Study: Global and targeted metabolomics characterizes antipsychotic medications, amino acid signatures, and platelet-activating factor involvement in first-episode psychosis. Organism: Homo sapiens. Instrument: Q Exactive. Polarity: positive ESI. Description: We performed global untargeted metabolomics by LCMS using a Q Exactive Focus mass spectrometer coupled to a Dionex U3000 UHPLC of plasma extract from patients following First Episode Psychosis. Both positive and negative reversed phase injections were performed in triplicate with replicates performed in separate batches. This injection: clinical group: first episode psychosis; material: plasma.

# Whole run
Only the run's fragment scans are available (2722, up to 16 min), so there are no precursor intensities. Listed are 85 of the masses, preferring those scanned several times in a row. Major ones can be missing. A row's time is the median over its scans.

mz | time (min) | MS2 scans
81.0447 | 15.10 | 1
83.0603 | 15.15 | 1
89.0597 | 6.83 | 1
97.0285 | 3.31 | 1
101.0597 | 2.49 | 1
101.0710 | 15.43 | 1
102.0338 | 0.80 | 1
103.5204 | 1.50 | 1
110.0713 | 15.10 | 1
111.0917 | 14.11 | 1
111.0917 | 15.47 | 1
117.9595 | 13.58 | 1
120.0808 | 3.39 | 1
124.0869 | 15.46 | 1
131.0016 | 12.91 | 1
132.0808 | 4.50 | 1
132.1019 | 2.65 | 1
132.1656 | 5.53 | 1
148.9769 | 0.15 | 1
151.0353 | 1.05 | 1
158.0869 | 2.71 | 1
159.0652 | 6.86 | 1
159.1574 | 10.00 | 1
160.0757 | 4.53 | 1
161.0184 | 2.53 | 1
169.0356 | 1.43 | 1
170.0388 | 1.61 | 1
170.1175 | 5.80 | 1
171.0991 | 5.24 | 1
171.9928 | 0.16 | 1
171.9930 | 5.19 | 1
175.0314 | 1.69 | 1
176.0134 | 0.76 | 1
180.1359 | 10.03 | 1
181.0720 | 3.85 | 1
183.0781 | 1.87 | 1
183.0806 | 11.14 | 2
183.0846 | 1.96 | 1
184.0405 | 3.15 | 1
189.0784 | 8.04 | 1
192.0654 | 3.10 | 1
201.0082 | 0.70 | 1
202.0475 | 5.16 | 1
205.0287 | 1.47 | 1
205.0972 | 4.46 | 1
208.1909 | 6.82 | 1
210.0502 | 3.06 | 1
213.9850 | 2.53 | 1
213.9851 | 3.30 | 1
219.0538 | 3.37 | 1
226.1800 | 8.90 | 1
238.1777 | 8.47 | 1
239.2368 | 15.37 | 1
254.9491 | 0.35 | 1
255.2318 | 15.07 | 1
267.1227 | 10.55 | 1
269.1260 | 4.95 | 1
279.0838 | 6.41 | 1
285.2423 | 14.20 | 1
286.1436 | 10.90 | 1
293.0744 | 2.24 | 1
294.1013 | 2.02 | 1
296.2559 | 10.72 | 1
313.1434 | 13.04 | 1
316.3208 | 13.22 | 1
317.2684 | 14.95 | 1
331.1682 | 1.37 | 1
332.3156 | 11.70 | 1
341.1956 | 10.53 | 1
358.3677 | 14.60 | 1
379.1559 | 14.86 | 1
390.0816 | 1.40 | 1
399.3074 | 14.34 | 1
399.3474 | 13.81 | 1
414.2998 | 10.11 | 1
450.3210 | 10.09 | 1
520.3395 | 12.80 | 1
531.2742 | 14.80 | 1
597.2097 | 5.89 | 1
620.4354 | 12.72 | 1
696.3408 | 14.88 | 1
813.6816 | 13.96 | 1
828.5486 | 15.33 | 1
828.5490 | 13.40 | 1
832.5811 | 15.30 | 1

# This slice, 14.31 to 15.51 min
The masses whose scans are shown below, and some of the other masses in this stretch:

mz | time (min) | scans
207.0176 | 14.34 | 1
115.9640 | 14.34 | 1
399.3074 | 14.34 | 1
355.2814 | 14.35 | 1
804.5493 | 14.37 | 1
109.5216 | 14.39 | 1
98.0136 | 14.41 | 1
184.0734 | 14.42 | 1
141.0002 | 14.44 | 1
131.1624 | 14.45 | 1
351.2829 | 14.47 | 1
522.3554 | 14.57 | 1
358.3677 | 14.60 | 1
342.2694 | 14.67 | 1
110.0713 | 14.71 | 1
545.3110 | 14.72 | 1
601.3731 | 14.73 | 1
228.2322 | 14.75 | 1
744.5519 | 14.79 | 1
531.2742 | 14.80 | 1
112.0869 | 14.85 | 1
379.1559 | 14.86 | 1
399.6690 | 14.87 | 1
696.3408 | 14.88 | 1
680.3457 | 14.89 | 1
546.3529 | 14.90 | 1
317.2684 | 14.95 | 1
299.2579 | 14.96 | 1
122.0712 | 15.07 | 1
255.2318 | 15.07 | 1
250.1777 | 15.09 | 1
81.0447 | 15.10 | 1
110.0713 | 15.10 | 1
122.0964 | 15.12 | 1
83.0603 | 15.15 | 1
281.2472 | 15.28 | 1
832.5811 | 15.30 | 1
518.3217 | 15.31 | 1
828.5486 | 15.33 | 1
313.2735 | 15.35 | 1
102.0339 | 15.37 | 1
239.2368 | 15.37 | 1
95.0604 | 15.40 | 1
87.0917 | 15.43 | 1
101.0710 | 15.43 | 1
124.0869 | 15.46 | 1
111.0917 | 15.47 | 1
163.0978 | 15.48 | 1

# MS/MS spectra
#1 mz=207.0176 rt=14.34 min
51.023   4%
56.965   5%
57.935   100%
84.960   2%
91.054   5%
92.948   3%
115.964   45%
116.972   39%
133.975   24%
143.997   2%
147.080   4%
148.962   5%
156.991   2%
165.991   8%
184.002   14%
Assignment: Likely inorganic or metal-containing ion. Confidence 0.80.

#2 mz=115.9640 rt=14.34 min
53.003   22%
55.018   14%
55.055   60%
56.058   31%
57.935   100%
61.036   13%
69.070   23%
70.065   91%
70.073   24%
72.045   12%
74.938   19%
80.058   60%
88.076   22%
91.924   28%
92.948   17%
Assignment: Likely nickel adduct ion: NiC2H4NO+. Confidence 0.51.

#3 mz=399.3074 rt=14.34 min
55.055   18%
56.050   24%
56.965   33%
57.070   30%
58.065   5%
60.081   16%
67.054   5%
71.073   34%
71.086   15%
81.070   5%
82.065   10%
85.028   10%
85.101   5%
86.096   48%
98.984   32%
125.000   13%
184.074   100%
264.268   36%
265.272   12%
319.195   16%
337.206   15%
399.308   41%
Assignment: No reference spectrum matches. Formula: undetermined. Small ions: 86.096 C5H12N+, 85.028 C4H5O2+, 82.065 C5H8N+, 81.070 C6H9+, 71.086 C5H11+, 67.054 C5H7+, 60.081 C3H10N+, 58.065 C3H8N+, 57.070 C4H9+, 56.050 C3H6N+, 55.055 C4H7+.

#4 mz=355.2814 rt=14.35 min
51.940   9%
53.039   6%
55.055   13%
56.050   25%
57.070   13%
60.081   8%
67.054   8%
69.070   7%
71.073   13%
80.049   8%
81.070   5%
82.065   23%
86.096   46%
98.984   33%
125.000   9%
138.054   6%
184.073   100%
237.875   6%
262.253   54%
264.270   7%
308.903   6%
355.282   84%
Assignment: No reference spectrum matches. Formula: undetermined. Small ions: 86.096 C5H12N+, 82.065 C5H8N+, 81.070 C6H9+, 80.049 C5H6N+, 69.070 C5H9+, 67.054 C5H7+, 60.081 C3H10N+, 57.070 C4H9+, 56.050 C3H6N+, 55.055 C4H7+, 53.039 C4H5+.

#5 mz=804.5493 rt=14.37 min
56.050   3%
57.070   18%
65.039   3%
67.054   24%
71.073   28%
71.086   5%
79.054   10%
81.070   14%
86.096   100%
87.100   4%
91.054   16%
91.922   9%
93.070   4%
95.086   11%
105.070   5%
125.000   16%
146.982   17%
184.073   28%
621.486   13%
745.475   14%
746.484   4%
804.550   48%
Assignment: C46H79NO8P+; most likely C46H78NO8P as [M+H]+. No structure assigned. This scan alone may not settle the call. Confidence 0.83.
Fragment ions:
  57.070 C4H9+
  67.054 C5H7+
  71.086 C5H11+
  79.054 C6H7+
  81.070 C6H9+
  86.096 C5H12N+
  91.054 C7H7+
  93.070 C7H9+
  95.086 C7H11+
  105.070 C8H9+
  125.000 C2H6O4P+
  184.073 C5H15NO4P+
  804.550 C46H79NO8P+ precursor

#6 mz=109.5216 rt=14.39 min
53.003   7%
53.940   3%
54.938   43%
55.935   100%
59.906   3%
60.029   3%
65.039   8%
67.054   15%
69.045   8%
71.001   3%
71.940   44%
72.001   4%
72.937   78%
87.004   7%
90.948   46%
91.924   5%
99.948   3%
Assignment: Likely inorganic or metal-containing ion. Confidence 0.80.

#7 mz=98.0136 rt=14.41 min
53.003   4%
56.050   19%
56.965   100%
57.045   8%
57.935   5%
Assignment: Likely inorganic or metal-containing ion. Confidence 0.80.

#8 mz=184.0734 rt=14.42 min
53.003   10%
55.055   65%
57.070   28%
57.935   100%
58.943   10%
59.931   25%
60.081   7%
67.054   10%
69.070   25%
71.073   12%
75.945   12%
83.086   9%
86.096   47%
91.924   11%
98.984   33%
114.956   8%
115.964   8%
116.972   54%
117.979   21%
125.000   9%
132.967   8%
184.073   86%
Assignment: Ion formula C5H15NO4P+; adduct and structure open. This scan alone may not settle the call.

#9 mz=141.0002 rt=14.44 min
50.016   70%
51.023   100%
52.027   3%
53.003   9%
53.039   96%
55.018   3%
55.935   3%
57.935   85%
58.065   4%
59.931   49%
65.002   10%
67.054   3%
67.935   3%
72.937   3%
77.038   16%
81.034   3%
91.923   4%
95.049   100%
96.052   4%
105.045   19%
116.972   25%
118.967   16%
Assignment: Ion formula C6H5O2S+; adduct and structure open. Much of the strong signal is not assigned to this ion.

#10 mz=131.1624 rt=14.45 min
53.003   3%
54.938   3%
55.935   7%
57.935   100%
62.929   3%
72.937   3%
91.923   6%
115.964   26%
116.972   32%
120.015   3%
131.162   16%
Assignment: Likely inorganic or metal-containing ion. Confidence 0.80.

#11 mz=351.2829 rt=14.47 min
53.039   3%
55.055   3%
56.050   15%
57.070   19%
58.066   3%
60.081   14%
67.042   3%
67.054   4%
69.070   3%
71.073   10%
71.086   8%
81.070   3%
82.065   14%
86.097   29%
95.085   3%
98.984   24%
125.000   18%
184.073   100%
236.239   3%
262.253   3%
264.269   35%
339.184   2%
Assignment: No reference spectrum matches. Formula: undetermined. Small ions: 86.097 C5H12N+, 82.065 C5H8N+, 71.086 C5H11+, 60.081 C3H10N+, 57.070 C4H9+, 56.050 C3H6N+.

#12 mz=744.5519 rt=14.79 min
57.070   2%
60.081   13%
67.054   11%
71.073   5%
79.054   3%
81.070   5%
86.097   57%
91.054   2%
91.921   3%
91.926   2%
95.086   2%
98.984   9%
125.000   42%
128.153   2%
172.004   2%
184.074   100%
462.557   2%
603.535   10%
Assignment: Ion formula C41H79NO8P+; adduct and structure open. Confidence 0.99.
Fragment ions:
  60.081 C3H10N+
  67.054 C5H7+
  81.070 C6H9+
  86.097 C5H12N+
  98.984 H4O4P+
  125.000 C2H6O4P+
  184.074 C5H15NO4P+
  603.535 C39H71O4+ (loss of C2H8NO4P)

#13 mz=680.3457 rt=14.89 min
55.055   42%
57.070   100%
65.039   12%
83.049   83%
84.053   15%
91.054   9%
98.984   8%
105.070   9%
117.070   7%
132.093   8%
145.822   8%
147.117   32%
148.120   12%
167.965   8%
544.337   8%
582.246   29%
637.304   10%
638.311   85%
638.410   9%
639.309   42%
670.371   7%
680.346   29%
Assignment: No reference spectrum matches. Formula: undetermined. Small ions: 147.117 C11H15+, 117.070 C9H9+, 105.070 C8H9+, 91.054 C7H7+, 83.049 C5H7O+, 65.039 C5H5+, 57.070 C4H9+, 55.055 C4H7+.

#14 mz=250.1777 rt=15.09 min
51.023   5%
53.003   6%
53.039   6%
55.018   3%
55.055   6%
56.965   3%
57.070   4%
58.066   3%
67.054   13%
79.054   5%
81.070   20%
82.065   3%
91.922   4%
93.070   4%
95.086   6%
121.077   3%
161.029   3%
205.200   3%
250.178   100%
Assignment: Ion formula C13H25NNaO2+; adduct and structure open. This ion alone may not settle the call. Confidence 0.98.
Fragment ions:
  51.023 C4H3+
  53.003 C3HO+
  53.039 C4H5+ (loss of C9H20NNaO2)
  55.018 C3H3O+ (loss of C10H22NNaO)
  55.055 C4H7+ (loss of C9H18NNaO2)
  57.070 C4H9+ (loss of C9H16NNaO2)
  58.066 C3H8N+ (loss of C10H17NaO2)
  67.054 C5H7+ (loss of C8H18NNaO2)
  79.054 C6H7+
  81.070 C6H9+ (loss of C7H16NNaO2)
  82.065 C5H8N+ (loss of C8H17NaO2)
  93.070 C7H9+
  95.086 C7H11+ (loss of C6H14NNaO2)
  250.178 C13H25NNaO2+ precursor

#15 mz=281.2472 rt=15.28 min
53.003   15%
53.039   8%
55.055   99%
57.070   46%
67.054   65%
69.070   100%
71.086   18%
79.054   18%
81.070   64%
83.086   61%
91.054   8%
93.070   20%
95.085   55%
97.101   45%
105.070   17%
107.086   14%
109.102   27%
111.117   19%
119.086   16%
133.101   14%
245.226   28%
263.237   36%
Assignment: Tentative: FA 18:2 (C18H32O2, [M+H]+). The chain is known only by its carbons and double bonds.
Fragment ions:
  55.055 C4H7+
  57.070 C4H9+
  67.054 C5H7+
  69.070 C5H9+
  71.086 C5H11+
  79.054 C6H7+
  81.070 C6H9+
  83.086 C6H11+ (loss of C12H22O2)
  91.054 C7H7+
  93.070 C7H9+ (loss of C11H24O2)
  95.085 C7H11+ (loss of C11H22O2)
  97.101 C7H13+ (loss of C11H20O2)
  105.070 C8H9+
  107.086 C8H11+ (loss of C10H22O2)
  109.102 C8H13+ (loss of C10H20O2)
  111.117 C8H15+ (loss of C10H18O2)
  119.086 C9H11+
  133.101 C10H13+
  245.226 C18H29+ (loss of 2 H2O)
  263.237 C18H31O+ (loss of H2O)

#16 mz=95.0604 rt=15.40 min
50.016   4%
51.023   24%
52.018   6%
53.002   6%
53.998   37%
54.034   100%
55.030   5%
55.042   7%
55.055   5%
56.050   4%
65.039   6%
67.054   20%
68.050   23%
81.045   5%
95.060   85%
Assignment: Ion formula C5H7N2+; adduct and structure open. Confidence 1.00.
Fragment ions:
  51.023 C4H3+ (loss of CH4N2)
  52.018 C3H2N+ (loss of C2H5N)
  54.034 C3H4N+ (loss of C2H3N)
  55.030 C2H3N2+ (loss of C3H4)
  55.055 C4H7+ (loss of CN2)
  68.050 C4H6N+ (loss of HCN)
  81.045 C4H5N2+ (loss of CH2)
  95.060 C5H7N2+ precursor

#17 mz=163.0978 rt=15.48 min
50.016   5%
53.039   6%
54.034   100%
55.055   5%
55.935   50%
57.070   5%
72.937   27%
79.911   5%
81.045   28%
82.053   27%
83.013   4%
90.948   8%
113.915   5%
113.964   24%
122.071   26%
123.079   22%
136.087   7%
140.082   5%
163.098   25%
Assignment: Ion formula C8H11N4+; adduct and structure open. Confidence 0.92.
Fragment ions:
  53.039 C4H5+ (loss of C4H6N4)
  54.034 C3H4N+ (loss of C5H7N3)
  55.055 C4H7+ (loss of C4H4N4)
  57.070 C4H9+ (loss of C4H2N4)
  81.045 C4H5N2+ (loss of C4H6N2)
  122.071 C6H8N3+ (loss of C2H3N)
  123.079 C6H9N3+•
  136.087 C7H10N3+ (loss of HCN)
  163.098 C8H11N4+ precursor

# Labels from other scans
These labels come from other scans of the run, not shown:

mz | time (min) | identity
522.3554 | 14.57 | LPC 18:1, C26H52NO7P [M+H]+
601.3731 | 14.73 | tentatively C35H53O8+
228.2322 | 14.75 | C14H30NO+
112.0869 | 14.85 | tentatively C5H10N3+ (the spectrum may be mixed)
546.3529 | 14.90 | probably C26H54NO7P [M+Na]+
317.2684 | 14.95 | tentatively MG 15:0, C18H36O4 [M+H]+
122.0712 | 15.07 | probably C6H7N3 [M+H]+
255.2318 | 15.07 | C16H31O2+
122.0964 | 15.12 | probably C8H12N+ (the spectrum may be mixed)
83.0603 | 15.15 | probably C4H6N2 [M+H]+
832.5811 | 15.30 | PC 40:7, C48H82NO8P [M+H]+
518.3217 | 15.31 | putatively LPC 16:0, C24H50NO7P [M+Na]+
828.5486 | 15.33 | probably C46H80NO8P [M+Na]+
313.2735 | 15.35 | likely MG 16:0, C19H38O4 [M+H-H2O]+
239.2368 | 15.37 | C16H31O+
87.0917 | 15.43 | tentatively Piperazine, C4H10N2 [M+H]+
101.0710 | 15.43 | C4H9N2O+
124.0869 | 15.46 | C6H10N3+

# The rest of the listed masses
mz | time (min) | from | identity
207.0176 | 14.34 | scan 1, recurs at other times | probably an inorganic or metal-containing ion (perhaps background, or a peak's tail)
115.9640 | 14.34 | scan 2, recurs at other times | probably a nickel adduct ion (perhaps background, or a peak's tail)
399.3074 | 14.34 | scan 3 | no label
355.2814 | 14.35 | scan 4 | no label
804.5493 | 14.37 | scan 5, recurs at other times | probably C46H78NO8P [M+H]+ (perhaps background, or a peak's tail)
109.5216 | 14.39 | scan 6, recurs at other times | probably an inorganic or metal-containing ion (perhaps background, or a peak's tail)
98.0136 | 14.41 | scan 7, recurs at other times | probably an inorganic or metal-containing ion (perhaps background, or a peak's tail)
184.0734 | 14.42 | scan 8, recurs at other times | probably C5H15NO4P+ (perhaps background, or a peak's tail)
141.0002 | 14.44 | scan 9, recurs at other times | probably C6H5O2S+ (the spectrum may be mixed) (perhaps background, or a peak's tail)
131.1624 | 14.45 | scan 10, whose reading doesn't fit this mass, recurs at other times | no label (perhaps background, or a peak's tail)
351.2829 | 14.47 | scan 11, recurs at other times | no label (perhaps background, or a peak's tail)
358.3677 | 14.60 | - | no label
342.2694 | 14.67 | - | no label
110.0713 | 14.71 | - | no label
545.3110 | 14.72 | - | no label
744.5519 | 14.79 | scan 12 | C41H79NO8P+
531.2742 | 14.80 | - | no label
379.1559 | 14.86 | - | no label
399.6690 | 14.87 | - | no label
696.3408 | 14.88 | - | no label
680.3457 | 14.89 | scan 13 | no label
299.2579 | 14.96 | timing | probably [M+H-H2O]+ of the molecule that gives 317.2684 (tentatively MG 15:0)
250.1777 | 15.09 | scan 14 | probably C13H25NNaO2+
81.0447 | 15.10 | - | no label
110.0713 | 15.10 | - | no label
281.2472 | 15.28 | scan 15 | tentatively FA 18:2 or an isomer, C18H32O2 [M+H]+
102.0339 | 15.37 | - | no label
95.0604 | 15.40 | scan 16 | C5H7N2+
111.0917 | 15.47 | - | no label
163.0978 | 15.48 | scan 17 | C8H11N4+

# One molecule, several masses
- At 14.95 min, 2 masses probably come from one molecule, tentatively MG 15:0 (C18H36O4): 317.2684 [M+H]+ and 299.2579 [M+H-H2O]+.